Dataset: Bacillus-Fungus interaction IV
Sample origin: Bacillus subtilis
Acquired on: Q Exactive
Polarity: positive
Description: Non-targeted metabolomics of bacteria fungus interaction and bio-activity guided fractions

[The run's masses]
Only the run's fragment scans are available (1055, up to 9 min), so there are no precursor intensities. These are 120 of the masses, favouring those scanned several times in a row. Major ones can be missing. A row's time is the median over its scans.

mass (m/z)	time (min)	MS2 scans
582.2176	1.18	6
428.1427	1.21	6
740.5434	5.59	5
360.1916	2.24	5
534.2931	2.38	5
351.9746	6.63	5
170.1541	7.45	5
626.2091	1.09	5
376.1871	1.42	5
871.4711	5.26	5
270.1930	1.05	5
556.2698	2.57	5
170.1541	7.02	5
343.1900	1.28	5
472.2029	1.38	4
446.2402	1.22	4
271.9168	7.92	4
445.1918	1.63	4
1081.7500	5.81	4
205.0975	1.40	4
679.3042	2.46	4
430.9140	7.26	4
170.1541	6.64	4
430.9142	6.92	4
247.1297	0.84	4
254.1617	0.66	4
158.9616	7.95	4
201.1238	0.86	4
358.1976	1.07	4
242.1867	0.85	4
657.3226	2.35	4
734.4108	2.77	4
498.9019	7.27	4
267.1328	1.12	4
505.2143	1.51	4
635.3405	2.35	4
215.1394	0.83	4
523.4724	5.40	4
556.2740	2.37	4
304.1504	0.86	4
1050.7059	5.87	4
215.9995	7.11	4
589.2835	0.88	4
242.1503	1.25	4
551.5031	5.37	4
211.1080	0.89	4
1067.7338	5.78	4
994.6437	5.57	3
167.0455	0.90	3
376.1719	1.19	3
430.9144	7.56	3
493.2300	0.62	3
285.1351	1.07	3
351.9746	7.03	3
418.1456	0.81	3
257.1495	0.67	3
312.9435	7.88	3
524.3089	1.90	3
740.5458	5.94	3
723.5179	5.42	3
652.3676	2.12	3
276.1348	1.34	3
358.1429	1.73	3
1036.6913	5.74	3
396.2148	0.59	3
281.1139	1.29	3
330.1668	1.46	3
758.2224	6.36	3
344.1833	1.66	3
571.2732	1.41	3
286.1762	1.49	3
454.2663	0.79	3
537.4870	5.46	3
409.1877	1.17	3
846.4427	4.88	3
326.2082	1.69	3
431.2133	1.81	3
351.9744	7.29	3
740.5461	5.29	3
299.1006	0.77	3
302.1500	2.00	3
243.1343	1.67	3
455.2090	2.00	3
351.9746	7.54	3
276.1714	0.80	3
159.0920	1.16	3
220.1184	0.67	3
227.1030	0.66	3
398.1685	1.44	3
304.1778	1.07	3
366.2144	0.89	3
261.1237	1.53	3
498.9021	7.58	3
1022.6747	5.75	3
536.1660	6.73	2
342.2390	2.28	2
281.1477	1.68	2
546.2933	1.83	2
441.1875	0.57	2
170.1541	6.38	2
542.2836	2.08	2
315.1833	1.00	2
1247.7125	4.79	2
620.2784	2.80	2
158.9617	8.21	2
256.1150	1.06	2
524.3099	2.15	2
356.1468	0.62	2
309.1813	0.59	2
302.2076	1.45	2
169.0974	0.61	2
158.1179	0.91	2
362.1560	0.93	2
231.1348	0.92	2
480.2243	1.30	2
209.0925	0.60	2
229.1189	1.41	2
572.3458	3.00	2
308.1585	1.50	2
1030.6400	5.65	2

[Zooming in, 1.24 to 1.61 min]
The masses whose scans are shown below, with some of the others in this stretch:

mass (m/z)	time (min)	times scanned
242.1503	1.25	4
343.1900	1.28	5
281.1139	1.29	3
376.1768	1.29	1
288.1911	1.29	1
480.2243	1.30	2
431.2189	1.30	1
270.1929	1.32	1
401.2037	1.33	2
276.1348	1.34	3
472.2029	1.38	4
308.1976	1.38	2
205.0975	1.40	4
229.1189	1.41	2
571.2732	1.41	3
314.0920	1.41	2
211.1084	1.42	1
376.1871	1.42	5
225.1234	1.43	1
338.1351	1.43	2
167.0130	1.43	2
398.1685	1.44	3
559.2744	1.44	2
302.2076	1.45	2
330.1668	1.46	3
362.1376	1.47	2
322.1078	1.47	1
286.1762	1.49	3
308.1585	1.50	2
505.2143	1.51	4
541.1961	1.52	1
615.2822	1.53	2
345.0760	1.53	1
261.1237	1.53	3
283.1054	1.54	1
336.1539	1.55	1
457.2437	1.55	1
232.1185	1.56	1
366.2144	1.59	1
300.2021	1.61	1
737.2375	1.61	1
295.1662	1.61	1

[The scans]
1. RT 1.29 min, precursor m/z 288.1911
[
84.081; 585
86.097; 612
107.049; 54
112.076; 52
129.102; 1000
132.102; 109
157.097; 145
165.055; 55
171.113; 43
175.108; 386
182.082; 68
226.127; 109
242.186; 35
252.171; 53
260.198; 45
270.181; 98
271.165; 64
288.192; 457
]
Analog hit: H-Lys-Leu-OH | CC(C)CC(NC(=O)C(N)CCCCN)C(=O)O | [M+H]+ | delta +27.9949 | +CO. That gives C13H25N3O4 ([M+H]+). The link is tentative.
Assigned peaks:
288.192 C13H26N3O4+ precursor
271.165 C13H23N2O4+
270.181 C13H24N3O3+
260.198 C12H26N3O3+
242.186 C12H24N3O2+
175.108 C7H15N2O3+
171.113 C8H15N2O2+
157.097 C7H13N2O2+
132.102 C6H14NO2+
129.102 C6H13N2O+
112.076 C6H10NO+
86.097 C5H12N+
84.081 C5H10N+

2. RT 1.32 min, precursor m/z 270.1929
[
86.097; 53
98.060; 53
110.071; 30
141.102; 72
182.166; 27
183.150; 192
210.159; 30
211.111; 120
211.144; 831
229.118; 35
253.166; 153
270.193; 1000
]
[M+H]+ of C12H23N5O2; a weak lead is cyclo(L-Leu-Arg), CC(C)CC1NC(=O)C(CCCNC(=N)N)NC1=O or something close to it. Confidence 0.50.
Assigned peaks:
270.193 C12H24N5O2+ precursor
253.166 C12H21N4O2+
211.144 C11H19N2O2+
183.150 C10H19N2O+
141.102 C7H13N2O+
98.060 C5H8NO+
86.097 C5H12N+
Chance of each structure for C12H23N5O2 [M+H]+:
0.36 cyclo(L-Leu-Arg), CC(C)CC1NC(=O)C(CCCNC(=N)N)NC1=O
0.08 CCC(C)C1NC(=O)C(CCCNC(=N)N)NC1=O (in silico)
0.56 other

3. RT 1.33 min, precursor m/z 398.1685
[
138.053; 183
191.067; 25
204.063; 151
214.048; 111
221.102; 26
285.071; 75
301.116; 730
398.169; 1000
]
[M+Na]+ of C19H25N3O5; a weak lead is Pro-Tyr-Pro, O=C(NC(Cc1ccc(O)cc1)C(=O)N1CCCC1C(=O)O)C1CCCN1 or something close to it. Confidence 0.66.
Assigned peaks:
398.169 C19H25N3NaO5+ precursor
301.116 C14H18N2NaO4+
214.048 C10H9NNaO3+
204.063 C9H11NNaO3+
138.053 C5H9NNaO2+

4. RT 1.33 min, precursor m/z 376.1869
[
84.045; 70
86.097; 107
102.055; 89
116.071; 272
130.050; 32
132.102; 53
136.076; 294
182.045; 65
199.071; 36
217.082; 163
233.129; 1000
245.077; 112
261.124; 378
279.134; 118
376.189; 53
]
Elutes with scan 3, and the two masses fit one molecule, C19H25N3O5, as [M+Na]+ there and [M+H]+ here. Likely Pro-Tyr-Pro, O=C(NC(Cc1ccc(O)cc1)C(=O)N1CCCC1C(=O)O)C1CCCN1 or a close isomer (C19H25N3O5, [M+H]+). Confidence 0.71.
Assigned peaks:
376.189 C19H26N3O5+ precursor
279.134 C14H19N2O4+
261.124 C14H17N2O3+
233.129 C13H17N2O2+
217.082 C8H13N2O5+
182.045 C8H8NO4+
136.076 C8H10NO+
132.102 C6H14NO2+
116.071 C5H10NO2+
102.055 C4H8NO2+
86.097 C5H12N+
84.045 C4H6NO+

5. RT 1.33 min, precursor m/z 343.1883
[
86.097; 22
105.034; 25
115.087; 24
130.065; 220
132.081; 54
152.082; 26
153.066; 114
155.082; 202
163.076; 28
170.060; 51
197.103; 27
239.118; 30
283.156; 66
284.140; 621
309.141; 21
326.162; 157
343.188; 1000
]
[M+H]+ of C17H22N6O2; a weak lead is NC(N)=NCCCC1NC(=O)C(Cc2c[nH]c3ccccc23)NC1=O or something close to it. Confidence 0.55.
Assigned peaks:
343.188 C17H23N6O2+ precursor
326.162 C17H20N5O2+
284.140 C16H18N3O2+
283.156 C16H19N4O+
239.118 C15H15N2O+
197.103 C8H13N4O2+
170.060 C11H8NO+
163.076 C10H11O2+
155.082 C7H11N2O2+
153.066 C7H9N2O2+
152.082 C7H10N3O+
132.081 C9H10N+
130.065 C9H8N+

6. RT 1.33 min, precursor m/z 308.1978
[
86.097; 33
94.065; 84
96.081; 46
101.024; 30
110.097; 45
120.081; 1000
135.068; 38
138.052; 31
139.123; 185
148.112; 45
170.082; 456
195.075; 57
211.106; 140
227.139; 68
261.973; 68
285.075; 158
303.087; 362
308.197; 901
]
Best ion formula, uncertain: C16H26N3O3+. This scan alone may not settle the call. Confidence 0.82.
Assigned peaks:
308.197 C16H26N3O3+ precursor
227.139 C11H19N2O3+
170.082 C8H12NO3+
148.112 C10H14N+
139.123 C8H15N2+
120.081 C8H10N+
110.097 C7H12N+
96.081 C6H10N+
94.065 C6H8N+

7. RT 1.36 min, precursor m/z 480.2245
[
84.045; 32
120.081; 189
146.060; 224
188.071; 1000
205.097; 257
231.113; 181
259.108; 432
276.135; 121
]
[M+H]+ of C25H29N5O5; a weak lead is NC(=O)CCC(N)C(=O)NC(Cc1ccccc1)C(=O)NC(Cc1c[nH]c2ccccc12)C(=O)O or something close to it. Confidence 0.52.
Assigned peaks:
276.135 C14H18N3O3+
259.108 C14H15N2O3+
231.113 C13H15N2O2+
205.097 C11H13N2O2+
188.071 C11H10NO2+
146.060 C9H8NO+
120.081 C8H10N+
Chance of each structure:
0.41 NC(=O)CCC(N)C(=O)NC(Cc1ccccc1)C(=O)NC(Cc1c[nH]c2ccccc12)C(=O)O as [M+H]+
0.06 O=C(CCC1NC(=O)C(Cc2ccccc2)NC1=O)NC(Cc1c[nH]c2ccccc12)C(=O)O as [M+NH4]+
0.53 other

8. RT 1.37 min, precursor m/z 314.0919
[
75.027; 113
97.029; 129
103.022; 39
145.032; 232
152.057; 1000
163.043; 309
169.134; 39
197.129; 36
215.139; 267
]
Likely CSCC1OC(n2cnc3c(=O)[nH]c(N)nc32)C(O)C1O (C11H15N5O4S, [M+H]+). Confidence 0.74.
Assigned peaks:
163.043 C6H11O3S+
152.057 C5H6N5O+ protonated guanine
145.032 C6H9O2S+
97.029 C5H5O2+
75.027 C3H7S+
Chance of each structure for C11H15N5O4S [M+H]+:
0.74 CSCC1OC(n2cnc3c(=O)[nH]c(N)nc32)C(O)C1O
0.26 other

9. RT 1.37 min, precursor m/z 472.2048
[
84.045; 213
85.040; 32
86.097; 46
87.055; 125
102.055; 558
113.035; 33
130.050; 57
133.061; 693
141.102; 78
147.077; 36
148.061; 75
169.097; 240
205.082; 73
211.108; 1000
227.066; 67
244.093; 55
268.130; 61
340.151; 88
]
Likely formula C19H29N5O9 ([M+H]+, ion C19H30N5O9+). Confidence 0.94.
Assigned peaks:
340.151 C15H22N3O6+
268.130 C12H18N3O4+
244.093 C9H14N3O5+
227.066 C9H11N2O5+
211.108 C10H15N2O3+
205.082 C7H13N2O5+
169.097 C8H13N2O2+
148.061 C5H10NO4+
141.102 C7H13N2O+
133.061 C4H9N2O3+
130.050 C5H8NO3+
102.055 C4H8NO2+
87.055 C3H7N2O+
86.097 C5H12N+
84.045 C4H6NO+

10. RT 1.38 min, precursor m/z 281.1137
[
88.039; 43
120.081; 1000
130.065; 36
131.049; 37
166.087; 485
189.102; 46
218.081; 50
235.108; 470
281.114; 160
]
[M+H]+ of C13H16N2O5; best candidate, uncertain: beta-aspartyl-phenylalanine, NC(CC(=O)NC(Cc1ccccc1)C(=O)O)C(=O)O. Confidence 0.60.
Assigned peaks:
281.114 C13H17N2O5+ precursor
235.108 C12H15N2O3+
218.081 C12H12NO3+
189.102 C11H13N2O+
166.087 C9H12NO2+
120.081 C8H10N+
88.039 C3H6NO2+
Chance of each structure for C13H16N2O5 [M+H]+:
0.60 beta-aspartyl-phenylalanine, NC(CC(=O)NC(Cc1ccccc1)C(=O)O)C(=O)O
0.05 Asp-Phe, NC(CC(=O)O)C(=O)NC(Cc1ccccc1)C(=O)O
0.35 other

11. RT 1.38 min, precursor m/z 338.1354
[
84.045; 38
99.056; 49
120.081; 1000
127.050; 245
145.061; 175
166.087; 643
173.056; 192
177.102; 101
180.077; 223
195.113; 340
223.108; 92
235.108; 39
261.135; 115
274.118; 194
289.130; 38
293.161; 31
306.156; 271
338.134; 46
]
Likely formula C15H19N3O6 ([M+H]+, ion C15H20N3O6+). Confidence 1.00.
Assigned peaks:
338.134 C15H20N3O6+ precursor
274.118 C14H16N3O3+
223.108 C11H15N2O3+
195.113 C10H15N2O2+
180.077 C8H10N3O2+
177.102 C10H13N2O+
173.056 C6H9N2O4+
166.087 C9H12NO2+
145.061 C5H9N2O3+
127.050 C5H7N2O2+
120.081 C8H10N+
99.056 C4H7N2O+
Chance of each structure for C15H19N3O6 [M+H]+:
0.12 Gly-Asp-Phe, NCC(=O)NC(CC(=O)O)C(=O)NC(Cc1ccccc1)C(=O)O
0.04 Asp-Gly-Phe, NC(CC(=O)O)C(=O)NCC(=O)NC(Cc1ccccc1)C(=O)O
0.84 other

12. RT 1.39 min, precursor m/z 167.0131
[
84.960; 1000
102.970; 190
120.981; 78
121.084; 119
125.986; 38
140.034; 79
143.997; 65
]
Probably not a sample metabolite as such: calcium adduct ion, CaC5H7N2O2+. Confidence 0.86.

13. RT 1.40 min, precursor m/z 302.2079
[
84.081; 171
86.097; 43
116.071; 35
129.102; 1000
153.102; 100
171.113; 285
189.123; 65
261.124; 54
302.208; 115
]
Likely formula C14H27N3O4 ([M+H]+, ion C14H28N3O4+). Confidence 0.99.
Assigned peaks:
302.208 C14H28N3O4+ precursor
189.123 C8H17N2O3+
171.113 C8H15N2O2+
153.102 C8H13N2O+
129.102 C6H13N2O+
86.097 C5H12N+
84.081 C5H10N+
Chance of each structure for C14H27N3O4 [M+H]+:
0.08 CC(=O)NC(CCCCN)C(=O)NC(CC(C)C)C(=O)O (in silico)
0.03 CCC(C)C(NC(=O)C(CCCCN)NC(C)=O)C(=O)O (in silico)
0.89 other

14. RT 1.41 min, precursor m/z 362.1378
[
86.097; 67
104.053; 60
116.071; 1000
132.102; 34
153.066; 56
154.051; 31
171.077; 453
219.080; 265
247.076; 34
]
[M+H]+ of C14H23N3O6S; a weak lead is Asp-Met-Pro, CSCCC(NC(=O)C(N)CC(=O)O)C(=O)N1CCCC1C(=O)O or something close to it. Confidence 0.53.
Assigned peaks:
219.080 C8H15N2O3S+
171.077 C7H11N2O3+
153.066 C7H9N2O2+
116.071 C5H10NO2+
104.053 C4H10NS+
86.097 C5H12N+
Chance of each structure for C14H23N3O6S [M+H]+:
0.41 Asp-Met-Pro, CSCCC(NC(=O)C(N)CC(=O)O)C(=O)N1CCCC1C(=O)O
0.04 Met-Asp-Pro, CSCCC(N)C(=O)NC(CC(=O)O)C(=O)N1CCCC1C(=O)O
0.55 other

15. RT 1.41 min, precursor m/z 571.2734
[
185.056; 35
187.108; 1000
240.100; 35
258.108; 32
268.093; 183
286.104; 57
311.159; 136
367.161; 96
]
Likely formula C24H38N6O10 ([M+H]+, ion C24H39N6O10+). Confidence 0.82.
Assigned peaks:
286.104 C11H16N3O6+
268.093 C11H14N3O5+
187.108 C8H15N2O3+

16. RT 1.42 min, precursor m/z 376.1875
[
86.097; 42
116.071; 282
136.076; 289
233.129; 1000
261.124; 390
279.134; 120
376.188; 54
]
Appears at about the same time as scan 3, and the two masses fit one molecule, C19H25N3O5, as [M+Na]+ there and [M+H]+ here. Likely Pro-Tyr-Pro, O=C(NC(Cc1ccc(O)cc1)C(=O)N1CCCC1C(=O)O)C1CCCN1 or a close isomer (C19H25N3O5, [M+H]+). Confidence 0.73.
Assigned peaks:
376.188 C19H26N3O5+ precursor
279.134 C14H19N2O4+
261.124 C14H17N2O3+
233.129 C13H17N2O2+
136.076 C8H10NO+
116.071 C5H10NO2+
86.097 C5H12N+

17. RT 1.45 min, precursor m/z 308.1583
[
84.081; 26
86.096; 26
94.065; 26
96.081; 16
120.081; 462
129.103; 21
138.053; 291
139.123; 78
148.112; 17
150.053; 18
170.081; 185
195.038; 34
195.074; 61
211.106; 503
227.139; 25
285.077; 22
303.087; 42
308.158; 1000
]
Likely formula C13H23N3O4 ([M+Na]+, ion C13H23N3NaO4+). Confidence 0.98.
Assigned peaks:
308.158 C13H23N3NaO4+ precursor
227.139 C11H19N2O3+
211.106 C8H16N2NaO3+
195.074 C7H12N2NaO3+
195.038 C6H8N2NaO4+
170.081 C8H12NO3+
139.123 C8H15N2+
138.053 C5H9NNaO2+
129.103 C6H13N2O+
120.081 C8H10N+
94.065 C6H8N+
86.096 C5H12N+
84.081 C5H10N+

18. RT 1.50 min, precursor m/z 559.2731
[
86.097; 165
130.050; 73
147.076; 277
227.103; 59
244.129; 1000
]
The ion is C23H39N6O10+. Confidence 0.99.
Assigned peaks:
244.129 C10H18N3O4+
147.076 C5H11N2O3+
130.050 C5H8NO3+
86.097 C5H12N+

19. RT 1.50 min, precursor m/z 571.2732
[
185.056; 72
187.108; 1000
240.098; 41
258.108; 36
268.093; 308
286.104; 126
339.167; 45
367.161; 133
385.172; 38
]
Likely formula C24H38N6O10 ([M+H]+, ion C24H39N6O10+). Confidence 0.83.
Assigned peaks:
286.104 C11H16N3O6+
268.093 C11H14N3O5+
240.098 C10H14N3O4+
187.108 C8H15N2O3+
185.056 C7H9N2O4+

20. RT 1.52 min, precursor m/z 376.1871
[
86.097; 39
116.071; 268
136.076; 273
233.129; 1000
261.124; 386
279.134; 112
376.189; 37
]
Elutes with scan 3, and together they fit one molecule, C19H25N3O5, as [M+Na]+ there and [M+H]+ here. Likely Pro-Tyr-Pro, O=C(NC(Cc1ccc(O)cc1)C(=O)N1CCCC1C(=O)O)C1CCCN1 or a close isomer (C19H25N3O5, [M+H]+). Confidence 0.73.
Assigned peaks:
376.189 C19H26N3O5+ precursor
279.134 C14H19N2O4+
261.124 C14H17N2O3+
233.129 C13H17N2O2+
136.076 C8H10NO+
116.071 C5H10NO2+

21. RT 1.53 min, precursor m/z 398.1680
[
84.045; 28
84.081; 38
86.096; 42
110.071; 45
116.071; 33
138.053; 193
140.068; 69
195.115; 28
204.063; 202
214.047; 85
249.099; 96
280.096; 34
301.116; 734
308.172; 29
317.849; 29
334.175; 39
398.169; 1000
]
This mass peaks at the same time as that of scan 4, and the two masses fit one molecule, C19H25N3O5, as [M+H]+ there and [M+Na]+ here. [M+Na]+ of C19H25N3O5; a weak lead is Pro-Tyr-Pro, O=C(NC(Cc1ccc(O)cc1)C(=O)N1CCCC1C(=O)O)C1CCCN1 or something close to it. Confidence 0.64.
Assigned peaks:
398.169 C19H25N3NaO5+ precursor
301.116 C14H18N2NaO4+
280.096 C15H15NNaO3+
214.047 C10H9NNaO3+
204.063 C9H11NNaO3+
140.068 C5H11NNaO2+
138.053 C5H9NNaO2+
116.071 C5H10NO2+
110.071 C5H8N3+
86.096 C5H12N+
84.081 C5H10N+

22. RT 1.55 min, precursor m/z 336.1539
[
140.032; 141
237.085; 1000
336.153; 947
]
Likely formula C14H23N3O5 ([M+Na]+, ion C14H23N3NaO5+). Confidence 0.99.
Assigned peaks:
336.153 C14H23N3NaO5+ precursor
237.085 C9H14N2NaO4+
140.032 C4H7NNaO3+

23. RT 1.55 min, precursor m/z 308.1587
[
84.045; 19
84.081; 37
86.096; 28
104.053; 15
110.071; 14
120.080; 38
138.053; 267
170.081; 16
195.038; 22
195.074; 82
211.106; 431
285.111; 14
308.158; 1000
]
Likely formula C13H23N3O4 ([M+Na]+, ion C13H23N3NaO4+). Confidence 0.89.
Assigned peaks:
308.158 C13H23N3NaO4+ precursor
211.106 C8H16N2NaO3+
195.074 C7H12N2NaO3+
195.038 C6H8N2NaO4+
138.053 C5H9NNaO2+
120.080 C8H10N+
86.096 C5H12N+
84.081 C5H10N+
84.045 C4H6NO+
Chance of each structure for C13H23N3O4 [M+Na]+:
0.45 Val-Ala-Pro, CC(NC(=O)C(N)C(C)C)C(=O)N1CCCC1C(=O)O
0.09 Ala-Val-Pro, CC(N)C(=O)NC(C(=O)N1CCCC1C(=O)O)C(C)C
0.46 other

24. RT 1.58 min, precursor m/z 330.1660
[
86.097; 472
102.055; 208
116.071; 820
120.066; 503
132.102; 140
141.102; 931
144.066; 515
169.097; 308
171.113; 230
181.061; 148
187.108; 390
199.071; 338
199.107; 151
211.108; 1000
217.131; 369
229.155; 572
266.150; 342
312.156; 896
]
Likely formula C14H23N3O6 ([M+H]+, ion C14H24N3O6+). Confidence 0.96.
Assigned peaks:
312.156 C14H22N3O5+
266.150 C13H20N3O3+
229.155 C11H21N2O3+
211.108 C10H15N2O3+
199.071 C8H11N2O4+
187.108 C8H15N2O3+
181.061 C8H9N2O3+
171.113 C8H15N2O2+
169.097 C8H13N2O2+
144.066 C6H10NO3+
141.102 C7H13N2O+
132.102 C6H14NO2+
120.066 C4H10NO3+
116.071 C5H10NO2+
102.055 C4H8NO2+
86.097 C5H12N+
Chance of each structure for C14H23N3O6 [M+H]+:
0.13 CC(C)CC1NC(=O)C(CC(=O)NC(C(=O)O)C(C)O)NC1=O (in silico)
0.87 other

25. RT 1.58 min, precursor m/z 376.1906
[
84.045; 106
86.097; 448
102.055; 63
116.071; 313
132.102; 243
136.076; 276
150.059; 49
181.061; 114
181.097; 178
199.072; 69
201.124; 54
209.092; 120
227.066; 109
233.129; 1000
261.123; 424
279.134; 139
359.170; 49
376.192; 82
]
This mass peaks at the same time as that of scan 3, and the two masses fit one molecule, C19H25N3O5, as [M+Na]+ there and [M+H]+ here. From this scan alone: Fragments with one fitting formula: 136.076 C8H10NO+, 132.102 C6H14NO2+, 116.071 C5H10NO2+, 102.055 C4H8NO2+, 86.097 C5H12N+, 84.045 C4H6NO+. Possible markers: 136.076 (tyrosine immonium), 86.097 (leucine or isoleucine immonium). Ranked ion formulas (unconfirmed): C16H30N3O5S+, score 0.48. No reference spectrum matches.

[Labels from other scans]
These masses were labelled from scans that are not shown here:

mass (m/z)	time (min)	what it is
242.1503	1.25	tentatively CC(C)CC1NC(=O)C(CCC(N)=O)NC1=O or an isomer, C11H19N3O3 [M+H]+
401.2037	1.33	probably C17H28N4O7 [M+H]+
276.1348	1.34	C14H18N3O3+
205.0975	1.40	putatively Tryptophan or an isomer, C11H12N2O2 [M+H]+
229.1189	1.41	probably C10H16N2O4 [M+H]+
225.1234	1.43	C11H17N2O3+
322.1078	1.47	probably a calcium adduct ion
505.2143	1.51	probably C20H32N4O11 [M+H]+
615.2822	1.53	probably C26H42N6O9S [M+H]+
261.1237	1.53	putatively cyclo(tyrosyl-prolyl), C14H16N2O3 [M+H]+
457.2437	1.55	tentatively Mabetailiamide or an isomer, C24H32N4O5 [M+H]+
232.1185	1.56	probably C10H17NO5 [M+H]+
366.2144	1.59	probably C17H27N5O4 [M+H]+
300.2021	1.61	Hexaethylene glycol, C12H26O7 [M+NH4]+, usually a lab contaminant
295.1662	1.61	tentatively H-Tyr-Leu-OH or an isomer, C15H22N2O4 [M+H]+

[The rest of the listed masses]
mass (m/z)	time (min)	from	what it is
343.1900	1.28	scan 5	tentatively NC(N)=NCCCC1NC(=O)C(Cc2c[nH]c3ccccc23)NC1=O or an isomer, C17H22N6O2 [M+H]+
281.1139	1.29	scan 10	tentatively beta-aspartyl-phenylalanine, C13H16N2O5 [M+H]+
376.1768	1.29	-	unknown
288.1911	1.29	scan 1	probably C13H25N3O4 [M+H]+
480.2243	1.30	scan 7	tentatively NC(=O)CCC(N)C(=O)NC(Cc1ccccc1)C(=O)NC(Cc1c[nH]c2ccccc12)C(=O)O or an isomer, C25H29N5O5 [M+H]+
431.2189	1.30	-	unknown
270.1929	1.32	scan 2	tentatively cyclo(L-Leu-Arg) or an isomer, C12H23N5O2 [M+H]+
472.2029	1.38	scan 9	probably C19H29N5O9 [M+H]+
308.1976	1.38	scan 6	tentatively C16H26N3O3+
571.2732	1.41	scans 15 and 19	probably C24H38N6O10 [M+H]+
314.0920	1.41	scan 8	likely CSCC1OC(n2cnc3c(=O)[nH]c(N)nc32)C(O)C1O, C11H15N5O4S [M+H]+
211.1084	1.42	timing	probably [M+H-H2O]+ of the molecule that gives 229.1189 (C10H16N2O4)
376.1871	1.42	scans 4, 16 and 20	likely Pro-Tyr-Pro or an isomer, C19H25N3O5 [M+H]+
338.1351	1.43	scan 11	probably C15H19N3O6 [M+H]+
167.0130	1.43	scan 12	probably a calcium adduct ion
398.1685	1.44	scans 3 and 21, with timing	probably [M+Na]+ of the molecule that gives 376.1871 (likely Pro-Tyr-Pro or an isomer)
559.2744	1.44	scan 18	C23H39N6O10+
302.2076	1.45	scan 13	probably C14H27N3O4 [M+H]+
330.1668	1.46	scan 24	probably C14H23N3O6 [M+H]+
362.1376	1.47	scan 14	tentatively Asp-Met-Pro or an isomer, C14H23N3O6S [M+H]+
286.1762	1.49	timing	probably [M+H]+ of the molecule that gives 308.1585 (C13H23N3O4)
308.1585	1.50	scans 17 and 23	probably C13H23N3O4 [M+Na]+
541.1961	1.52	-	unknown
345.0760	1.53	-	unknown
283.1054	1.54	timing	probably [M+Na]+ of the molecule that gives 261.1237 (putatively cyclo(tyrosyl-prolyl))
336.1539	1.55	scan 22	probably C14H23N3O5 [M+Na]+
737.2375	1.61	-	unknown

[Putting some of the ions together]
- At 1.41 min, 2 masses probably come from one molecule, C10H16N2O4: 229.1189 [M+H]+ and 211.1084 [M+H-H2O]+.
- At 1.42 min, 2 masses probably come from one molecule, likely Pro-Tyr-Pro or an isomer (C19H25N3O5): 376.1871 [M+H]+ and 398.1685 [M+Na]+.
- At 1.50 min, 2 masses probably come from one molecule, C13H23N3O4: 308.1585 [M+Na]+ and 286.1762 [M+H]+.
- At 1.53 min, 2 masses probably come from one molecule, putatively cyclo(tyrosyl-prolyl) (C14H16N2O3): 261.1237 [M+H]+ and 283.1054 [M+Na]+.